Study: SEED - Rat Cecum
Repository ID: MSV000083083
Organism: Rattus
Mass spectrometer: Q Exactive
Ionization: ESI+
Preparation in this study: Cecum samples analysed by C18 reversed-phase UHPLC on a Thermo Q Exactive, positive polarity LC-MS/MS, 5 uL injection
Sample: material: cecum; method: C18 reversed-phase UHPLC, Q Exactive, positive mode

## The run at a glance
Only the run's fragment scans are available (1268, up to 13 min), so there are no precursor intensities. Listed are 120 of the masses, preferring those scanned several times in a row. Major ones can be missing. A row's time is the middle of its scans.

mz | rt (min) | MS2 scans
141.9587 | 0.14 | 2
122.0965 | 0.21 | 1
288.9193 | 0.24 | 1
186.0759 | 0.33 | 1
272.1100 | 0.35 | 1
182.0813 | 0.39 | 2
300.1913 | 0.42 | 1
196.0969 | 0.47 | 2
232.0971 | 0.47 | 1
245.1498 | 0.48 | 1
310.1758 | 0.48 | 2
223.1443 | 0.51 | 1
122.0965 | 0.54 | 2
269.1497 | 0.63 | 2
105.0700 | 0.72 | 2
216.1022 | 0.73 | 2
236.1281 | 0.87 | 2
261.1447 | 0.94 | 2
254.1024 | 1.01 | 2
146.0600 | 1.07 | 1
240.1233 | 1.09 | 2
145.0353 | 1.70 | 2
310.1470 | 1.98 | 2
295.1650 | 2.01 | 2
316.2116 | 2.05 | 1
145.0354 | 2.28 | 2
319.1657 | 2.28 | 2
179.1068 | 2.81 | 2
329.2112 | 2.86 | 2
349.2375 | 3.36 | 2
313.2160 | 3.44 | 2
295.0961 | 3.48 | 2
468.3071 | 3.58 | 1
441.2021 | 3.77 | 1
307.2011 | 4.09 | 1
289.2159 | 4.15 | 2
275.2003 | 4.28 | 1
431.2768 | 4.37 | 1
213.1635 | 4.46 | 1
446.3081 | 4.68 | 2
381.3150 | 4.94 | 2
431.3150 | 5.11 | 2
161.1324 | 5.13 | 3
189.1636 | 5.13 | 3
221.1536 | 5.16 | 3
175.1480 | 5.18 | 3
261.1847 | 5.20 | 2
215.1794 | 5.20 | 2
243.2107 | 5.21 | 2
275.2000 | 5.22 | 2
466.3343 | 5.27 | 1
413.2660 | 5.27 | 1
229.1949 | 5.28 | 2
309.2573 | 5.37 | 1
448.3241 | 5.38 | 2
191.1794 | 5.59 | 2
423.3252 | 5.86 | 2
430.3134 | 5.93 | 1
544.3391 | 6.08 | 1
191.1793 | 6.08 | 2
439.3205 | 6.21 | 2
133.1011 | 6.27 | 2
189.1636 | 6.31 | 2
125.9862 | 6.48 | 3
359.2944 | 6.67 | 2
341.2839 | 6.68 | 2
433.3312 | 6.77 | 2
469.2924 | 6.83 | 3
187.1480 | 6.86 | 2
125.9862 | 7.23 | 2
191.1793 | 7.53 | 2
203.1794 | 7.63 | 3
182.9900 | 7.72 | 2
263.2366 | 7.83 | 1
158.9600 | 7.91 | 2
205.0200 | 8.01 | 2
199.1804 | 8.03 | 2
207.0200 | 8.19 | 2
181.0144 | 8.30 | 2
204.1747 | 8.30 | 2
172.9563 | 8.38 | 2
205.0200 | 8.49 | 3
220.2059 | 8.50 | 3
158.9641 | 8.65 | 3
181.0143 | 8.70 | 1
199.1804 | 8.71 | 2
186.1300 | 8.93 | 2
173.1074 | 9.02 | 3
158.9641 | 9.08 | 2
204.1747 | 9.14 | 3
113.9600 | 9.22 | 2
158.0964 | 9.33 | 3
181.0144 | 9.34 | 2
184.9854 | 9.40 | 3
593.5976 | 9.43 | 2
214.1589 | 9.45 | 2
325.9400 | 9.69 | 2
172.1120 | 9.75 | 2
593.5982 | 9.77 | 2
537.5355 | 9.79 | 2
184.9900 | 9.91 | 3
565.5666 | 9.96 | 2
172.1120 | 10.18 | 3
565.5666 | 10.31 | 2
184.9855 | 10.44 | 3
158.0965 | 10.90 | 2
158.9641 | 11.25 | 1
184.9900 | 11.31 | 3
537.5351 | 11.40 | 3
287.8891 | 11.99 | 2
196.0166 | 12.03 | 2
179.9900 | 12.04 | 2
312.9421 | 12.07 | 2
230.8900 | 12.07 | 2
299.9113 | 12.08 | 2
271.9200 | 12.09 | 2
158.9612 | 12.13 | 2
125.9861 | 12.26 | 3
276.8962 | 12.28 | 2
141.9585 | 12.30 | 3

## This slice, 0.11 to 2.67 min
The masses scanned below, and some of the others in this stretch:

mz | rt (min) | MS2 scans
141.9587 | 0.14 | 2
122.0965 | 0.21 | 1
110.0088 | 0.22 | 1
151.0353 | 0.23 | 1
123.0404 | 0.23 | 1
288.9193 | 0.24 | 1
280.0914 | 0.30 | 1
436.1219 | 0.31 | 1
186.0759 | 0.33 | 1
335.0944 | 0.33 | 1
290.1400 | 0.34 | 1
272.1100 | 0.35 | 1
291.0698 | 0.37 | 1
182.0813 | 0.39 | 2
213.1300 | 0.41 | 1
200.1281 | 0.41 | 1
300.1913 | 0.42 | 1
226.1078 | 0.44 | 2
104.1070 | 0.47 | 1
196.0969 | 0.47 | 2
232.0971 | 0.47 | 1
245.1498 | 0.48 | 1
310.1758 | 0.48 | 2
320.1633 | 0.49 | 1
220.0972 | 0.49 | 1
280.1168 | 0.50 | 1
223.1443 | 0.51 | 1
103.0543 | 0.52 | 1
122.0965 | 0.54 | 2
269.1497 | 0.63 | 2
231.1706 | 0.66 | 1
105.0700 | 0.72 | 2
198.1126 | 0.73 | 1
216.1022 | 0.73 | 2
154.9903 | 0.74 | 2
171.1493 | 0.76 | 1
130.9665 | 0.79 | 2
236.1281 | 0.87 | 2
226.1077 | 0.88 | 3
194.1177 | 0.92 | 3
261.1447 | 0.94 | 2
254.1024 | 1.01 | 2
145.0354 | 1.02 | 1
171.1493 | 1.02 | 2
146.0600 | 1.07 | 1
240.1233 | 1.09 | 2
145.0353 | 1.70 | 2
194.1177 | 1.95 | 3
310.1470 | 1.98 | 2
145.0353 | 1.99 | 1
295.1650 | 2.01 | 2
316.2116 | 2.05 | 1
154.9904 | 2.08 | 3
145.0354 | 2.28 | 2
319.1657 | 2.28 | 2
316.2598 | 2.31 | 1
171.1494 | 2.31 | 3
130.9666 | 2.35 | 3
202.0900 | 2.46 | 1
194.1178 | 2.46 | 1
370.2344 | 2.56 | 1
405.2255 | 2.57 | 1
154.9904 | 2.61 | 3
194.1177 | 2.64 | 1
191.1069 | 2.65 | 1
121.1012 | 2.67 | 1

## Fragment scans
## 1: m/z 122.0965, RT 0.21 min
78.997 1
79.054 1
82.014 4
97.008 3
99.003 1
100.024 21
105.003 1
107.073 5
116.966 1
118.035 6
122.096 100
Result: Likely formula C8H11N ([M+H]+, ion C8H12N+).

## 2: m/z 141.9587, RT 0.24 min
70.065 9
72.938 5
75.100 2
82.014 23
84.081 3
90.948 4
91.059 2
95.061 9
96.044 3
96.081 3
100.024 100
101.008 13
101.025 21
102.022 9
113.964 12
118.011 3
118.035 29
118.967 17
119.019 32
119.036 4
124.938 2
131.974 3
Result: Reads as inorganic or metal-containing ion. This scan alone may not settle the call. Estimated probability 0.78.

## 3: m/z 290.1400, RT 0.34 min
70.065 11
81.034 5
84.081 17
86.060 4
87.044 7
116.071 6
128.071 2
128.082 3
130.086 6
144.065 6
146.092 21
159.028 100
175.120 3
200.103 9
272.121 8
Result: Small ions: 144.065 C6H10NO3+, 116.071 C5H10NO2+, 87.044 C4H7O2+, 84.081 C5H10N+, 70.065 C4H8N+.

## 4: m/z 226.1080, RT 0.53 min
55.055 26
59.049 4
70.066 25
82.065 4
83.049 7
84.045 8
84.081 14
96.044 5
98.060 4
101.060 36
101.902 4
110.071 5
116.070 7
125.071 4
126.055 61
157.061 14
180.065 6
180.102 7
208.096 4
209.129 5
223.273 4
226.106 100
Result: Losses from the precursor: CH2O2 to 180.102. Small ions: 126.055 C6H8NO2+, 101.060 C5H9O2+, 70.066 C4H8N+, 55.055 C4H7+. Candidate ion formulas, none certain: C11H16NO4+ 0.79. The first would be C11H15NO4 as [M+H]+.

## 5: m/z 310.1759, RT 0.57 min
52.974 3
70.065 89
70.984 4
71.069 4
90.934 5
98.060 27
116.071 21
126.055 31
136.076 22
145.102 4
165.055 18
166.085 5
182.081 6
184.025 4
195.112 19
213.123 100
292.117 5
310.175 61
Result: [M+H]+ of C15H23N3O4; probably Pro-Pro-Pro, O=C(O)C1CCCN1C(=O)C1CCCN1C(=O)C1CCCN1 or a near isomer. Estimated probability 0.77.

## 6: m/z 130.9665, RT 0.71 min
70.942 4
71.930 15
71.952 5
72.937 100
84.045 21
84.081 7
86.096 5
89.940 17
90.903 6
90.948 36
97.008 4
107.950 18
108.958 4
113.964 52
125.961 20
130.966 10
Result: Reads as inorganic or metal-containing ion. Estimated probability 0.80.

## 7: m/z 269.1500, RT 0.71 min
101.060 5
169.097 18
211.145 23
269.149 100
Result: Best ion formula, uncertain: C13H21N2O4+. This scan alone may not settle the call. Estimated probability 0.74.

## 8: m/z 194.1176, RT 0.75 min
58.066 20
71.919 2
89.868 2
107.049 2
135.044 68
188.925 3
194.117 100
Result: Losses from the precursor: C3H9N to 135.044. [M]+ of C11H16NO2; best candidate, uncertain: (4-carboxyphenyl)methyl-trimethylazanium, C[N+](C)(C)Cc1ccc(C(=O)O)cc1. Estimated probability 0.58.
Candidates for C11H16NO2 [M]+, with the chance of each:
  (4-carboxyphenyl)methyl-trimethylazanium, C[N+](C)(C)Cc1ccc(C(=O)O)cc1: 0.58
  (3-carboxyphenyl)methyl-trimethylazanium, C[N+](C)(C)Cc1cccc(C(=O)O)c1: 0.06
  other: 0.36

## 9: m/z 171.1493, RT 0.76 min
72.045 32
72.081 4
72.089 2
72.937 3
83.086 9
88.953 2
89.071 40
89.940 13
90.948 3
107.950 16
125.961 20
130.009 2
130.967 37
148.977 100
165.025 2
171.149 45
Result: Best ion formula, uncertain: C9H19N2O+. Some main peaks are unassigned, so the spectrum may be mixed.

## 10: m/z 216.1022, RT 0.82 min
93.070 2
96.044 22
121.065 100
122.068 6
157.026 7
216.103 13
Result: Likely formula C13H13NO2 ([M+H]+, ion C13H14NO2+). Estimated probability 0.81.

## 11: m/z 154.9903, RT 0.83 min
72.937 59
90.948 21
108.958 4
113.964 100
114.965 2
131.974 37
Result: Reads as inorganic or metal-containing ion. Estimated probability 0.80.

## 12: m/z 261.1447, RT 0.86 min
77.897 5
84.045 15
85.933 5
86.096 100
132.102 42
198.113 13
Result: Losses from the precursor: C5H7NO3 to 132.102. Tentatively gamma-Glutamylleucine, CC(C)CC(NC(=O)CCC(N)C(=O)O)C(=O)O or a related isomer (C11H20N2O5, [M+H]+). Estimated probability 0.56. Likely class: Carboxylic acids and derivatives.

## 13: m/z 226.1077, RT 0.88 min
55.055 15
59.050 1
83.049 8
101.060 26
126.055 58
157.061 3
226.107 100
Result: Best ion formula, uncertain: C11H16NO4+. Estimated probability 0.63.
Candidates for C11H15NO4 [M+H]+, with the chance of each:
  5-(3-hydroxy-2-methyl-4-oxo-1-pyridinyl)pentanoic acid, Cc1c(O)c(=O)ccn1CCCCC(=O)O: 0.35
  other: 0.65

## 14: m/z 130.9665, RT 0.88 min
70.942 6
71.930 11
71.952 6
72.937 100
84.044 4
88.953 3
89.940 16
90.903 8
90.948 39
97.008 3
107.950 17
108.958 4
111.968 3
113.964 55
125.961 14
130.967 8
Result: Reads as inorganic or metal-containing ion. Estimated probability 0.80.

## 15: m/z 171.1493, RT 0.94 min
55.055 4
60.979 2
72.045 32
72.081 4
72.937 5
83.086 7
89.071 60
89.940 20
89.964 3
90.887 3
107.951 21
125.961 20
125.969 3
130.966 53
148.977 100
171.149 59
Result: Best ion formula, uncertain: C9H19N2O+. Some main peaks are unassigned, so the spectrum may be mixed.

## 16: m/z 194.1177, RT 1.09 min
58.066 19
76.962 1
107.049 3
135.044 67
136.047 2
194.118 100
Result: Losses from the precursor: C3H9N to 135.044. [M]+ of C11H16NO2; best candidate, uncertain: (4-carboxyphenyl)methyl-trimethylazanium, C[N+](C)(C)Cc1ccc(C(=O)O)cc1. Estimated probability 0.58.
Candidates for C11H16NO2 [M]+, with the chance of each:
  (4-carboxyphenyl)methyl-trimethylazanium, C[N+](C)(C)Cc1ccc(C(=O)O)cc1: 0.58
  (3-carboxyphenyl)methyl-trimethylazanium, C[N+](C)(C)Cc1cccc(C(=O)O)c1: 0.06
  other: 0.36

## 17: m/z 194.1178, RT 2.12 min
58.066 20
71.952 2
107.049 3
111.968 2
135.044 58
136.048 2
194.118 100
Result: Losses from the precursor: C3H9N to 135.044. [M]+ of C11H16NO2; best candidate, uncertain: (4-carboxyphenyl)methyl-trimethylazanium, C[N+](C)(C)Cc1ccc(C(=O)O)cc1. Estimated probability 0.58.
Candidates for C11H16NO2 [M]+, with the chance of each:
  (4-carboxyphenyl)methyl-trimethylazanium, C[N+](C)(C)Cc1ccc(C(=O)O)cc1: 0.58
  (3-carboxyphenyl)methyl-trimethylazanium, C[N+](C)(C)Cc1cccc(C(=O)O)c1: 0.06
  other: 0.36

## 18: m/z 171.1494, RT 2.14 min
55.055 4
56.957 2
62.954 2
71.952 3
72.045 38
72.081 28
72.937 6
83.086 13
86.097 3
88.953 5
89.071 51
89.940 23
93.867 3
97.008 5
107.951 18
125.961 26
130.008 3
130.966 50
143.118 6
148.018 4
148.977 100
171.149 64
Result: Best ion formula, uncertain: C9H19N2O+. Some main peaks are unassigned, so the spectrum may be mixed.

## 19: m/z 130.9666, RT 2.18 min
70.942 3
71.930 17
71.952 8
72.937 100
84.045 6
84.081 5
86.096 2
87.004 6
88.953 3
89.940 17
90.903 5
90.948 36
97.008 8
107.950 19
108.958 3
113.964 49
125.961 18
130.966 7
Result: Reads as inorganic or metal-containing ion. Estimated probability 0.80.

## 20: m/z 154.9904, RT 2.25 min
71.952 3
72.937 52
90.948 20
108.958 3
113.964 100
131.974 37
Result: Reads as inorganic or metal-containing ion. Estimated probability 0.80.

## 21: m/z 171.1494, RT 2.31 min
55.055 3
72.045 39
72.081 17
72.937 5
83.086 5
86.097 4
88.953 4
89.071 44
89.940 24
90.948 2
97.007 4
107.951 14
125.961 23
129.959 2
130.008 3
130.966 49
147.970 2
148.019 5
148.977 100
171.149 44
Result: Best ion formula, uncertain: C9H19N2O+. Some main peaks are unassigned, so the spectrum may be mixed.

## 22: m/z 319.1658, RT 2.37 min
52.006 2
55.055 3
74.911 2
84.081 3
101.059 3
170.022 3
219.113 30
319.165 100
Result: Likely formula C17H22N2O4 ([M+H]+, ion C17H23N2O4+). This scan alone may not settle the call. Estimated probability 0.74.

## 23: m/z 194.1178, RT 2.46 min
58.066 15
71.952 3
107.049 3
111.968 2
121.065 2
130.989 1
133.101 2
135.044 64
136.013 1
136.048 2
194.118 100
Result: Losses from the precursor: C3H9N to 135.044. [M]+ of C11H16NO2; best candidate, uncertain: (4-carboxyphenyl)methyl-trimethylazanium, C[N+](C)(C)Cc1ccc(C(=O)O)cc1. Estimated probability 0.57.
Candidates for C11H16NO2 [M]+, with the chance of each:
  (4-carboxyphenyl)methyl-trimethylazanium, C[N+](C)(C)Cc1ccc(C(=O)O)cc1: 0.57
  (3-carboxyphenyl)methyl-trimethylazanium, C[N+](C)(C)Cc1cccc(C(=O)O)c1: 0.06
  other: 0.37

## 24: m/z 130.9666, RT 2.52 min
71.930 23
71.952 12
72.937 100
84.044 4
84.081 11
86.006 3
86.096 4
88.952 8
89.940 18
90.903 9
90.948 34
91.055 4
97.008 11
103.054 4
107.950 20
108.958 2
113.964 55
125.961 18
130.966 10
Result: Reads as inorganic or metal-containing ion. Estimated probability 0.80.

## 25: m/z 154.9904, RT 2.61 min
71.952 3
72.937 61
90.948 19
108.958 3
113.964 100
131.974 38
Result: Reads as inorganic or metal-containing ion. Estimated probability 0.80.

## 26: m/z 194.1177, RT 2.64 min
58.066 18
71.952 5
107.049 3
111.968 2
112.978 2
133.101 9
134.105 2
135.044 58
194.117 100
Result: Losses from the precursor: C3H9N to 135.044. [M]+ of C11H16NO2; best candidate, uncertain: (4-carboxyphenyl)methyl-trimethylazanium, C[N+](C)(C)Cc1ccc(C(=O)O)cc1. Estimated probability 0.57.
Candidates for C11H16NO2 [M]+, with the chance of each:
  (4-carboxyphenyl)methyl-trimethylazanium, C[N+](C)(C)Cc1ccc(C(=O)O)cc1: 0.57
  (3-carboxyphenyl)methyl-trimethylazanium, C[N+](C)(C)Cc1cccc(C(=O)O)c1: 0.06
  other: 0.37

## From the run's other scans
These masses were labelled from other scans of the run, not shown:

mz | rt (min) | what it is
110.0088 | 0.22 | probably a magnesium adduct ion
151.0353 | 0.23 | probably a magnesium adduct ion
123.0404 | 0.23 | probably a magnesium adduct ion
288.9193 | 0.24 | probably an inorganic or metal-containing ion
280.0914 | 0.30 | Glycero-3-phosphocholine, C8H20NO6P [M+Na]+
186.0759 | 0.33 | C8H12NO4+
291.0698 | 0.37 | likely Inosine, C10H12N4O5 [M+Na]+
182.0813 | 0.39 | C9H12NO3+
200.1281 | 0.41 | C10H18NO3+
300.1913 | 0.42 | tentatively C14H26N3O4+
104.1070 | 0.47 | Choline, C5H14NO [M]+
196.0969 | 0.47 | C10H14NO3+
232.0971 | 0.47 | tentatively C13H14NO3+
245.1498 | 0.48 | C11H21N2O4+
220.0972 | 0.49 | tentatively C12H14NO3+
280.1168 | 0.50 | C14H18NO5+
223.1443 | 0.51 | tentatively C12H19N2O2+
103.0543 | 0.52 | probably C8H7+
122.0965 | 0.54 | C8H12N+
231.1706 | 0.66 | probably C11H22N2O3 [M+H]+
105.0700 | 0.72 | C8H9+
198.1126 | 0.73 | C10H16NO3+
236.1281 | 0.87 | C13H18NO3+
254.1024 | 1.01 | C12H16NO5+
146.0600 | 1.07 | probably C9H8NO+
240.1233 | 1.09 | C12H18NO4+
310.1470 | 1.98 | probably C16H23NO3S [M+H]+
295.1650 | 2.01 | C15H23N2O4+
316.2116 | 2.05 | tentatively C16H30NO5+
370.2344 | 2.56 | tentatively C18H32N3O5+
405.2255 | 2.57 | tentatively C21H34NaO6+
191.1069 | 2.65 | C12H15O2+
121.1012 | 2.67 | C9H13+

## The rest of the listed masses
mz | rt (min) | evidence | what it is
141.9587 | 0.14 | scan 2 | probably an inorganic or metal-containing ion
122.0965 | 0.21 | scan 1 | probably C8H11N [M+H]+
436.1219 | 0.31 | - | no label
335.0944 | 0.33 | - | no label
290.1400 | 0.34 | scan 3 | no label
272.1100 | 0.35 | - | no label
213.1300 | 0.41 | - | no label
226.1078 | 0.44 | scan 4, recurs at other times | no label (perhaps background, or a peak's tail)
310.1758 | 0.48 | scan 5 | likely Pro-Pro-Pro or an isomer, C15H23N3O4 [M+H]+
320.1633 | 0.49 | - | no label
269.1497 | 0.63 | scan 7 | tentatively C13H21N2O4+
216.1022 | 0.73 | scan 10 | probably C13H13NO2 [M+H]+
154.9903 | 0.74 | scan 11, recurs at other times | probably an inorganic or metal-containing ion (perhaps background, or a peak's tail)
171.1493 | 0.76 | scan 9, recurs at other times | tentatively C9H19N2O+ (the spectrum may be mixed) (perhaps background, or a peak's tail)
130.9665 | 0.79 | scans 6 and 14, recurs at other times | probably an inorganic or metal-containing ion (perhaps background, or a peak's tail)
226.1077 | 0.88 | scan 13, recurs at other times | tentatively C11H16NO4+ (perhaps background, or a peak's tail)
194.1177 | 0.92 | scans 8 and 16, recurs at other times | tentatively (4-carboxyphenyl)methyl-trimethylazanium, C11H16NO2 [M]+, usually a lab contaminant (perhaps background, or a peak's tail)
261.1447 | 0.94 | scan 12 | tentatively gamma-Glutamylleucine or an isomer, C11H20N2O5 [M+H]+
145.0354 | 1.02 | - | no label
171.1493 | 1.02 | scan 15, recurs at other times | tentatively C9H19N2O+ (the spectrum may be mixed) (perhaps background, or a peak's tail)
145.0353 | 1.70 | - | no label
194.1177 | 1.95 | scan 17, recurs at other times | tentatively (4-carboxyphenyl)methyl-trimethylazanium, C11H16NO2 [M]+, usually a lab contaminant (perhaps background, or a peak's tail)
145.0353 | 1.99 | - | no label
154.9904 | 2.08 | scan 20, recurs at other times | probably an inorganic or metal-containing ion (perhaps background, or a peak's tail)
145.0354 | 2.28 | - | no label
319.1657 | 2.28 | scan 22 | probably C17H22N2O4 [M+H]+
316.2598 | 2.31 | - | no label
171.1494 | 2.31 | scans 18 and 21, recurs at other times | tentatively C9H19N2O+ (the spectrum may be mixed) (perhaps background, or a peak's tail)
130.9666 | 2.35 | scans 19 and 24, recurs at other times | probably an inorganic or metal-containing ion (perhaps background, or a peak's tail)
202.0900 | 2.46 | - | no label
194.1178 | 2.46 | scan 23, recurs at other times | tentatively (4-carboxyphenyl)methyl-trimethylazanium, C11H16NO2 [M]+, usually a lab contaminant (perhaps background, or a peak's tail)
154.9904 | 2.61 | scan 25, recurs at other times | probably an inorganic or metal-containing ion (perhaps background, or a peak's tail)
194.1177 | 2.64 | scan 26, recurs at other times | tentatively (4-carboxyphenyl)methyl-trimethylazanium, C11H16NO2 [M]+, usually a lab contaminant (perhaps background, or a peak's tail)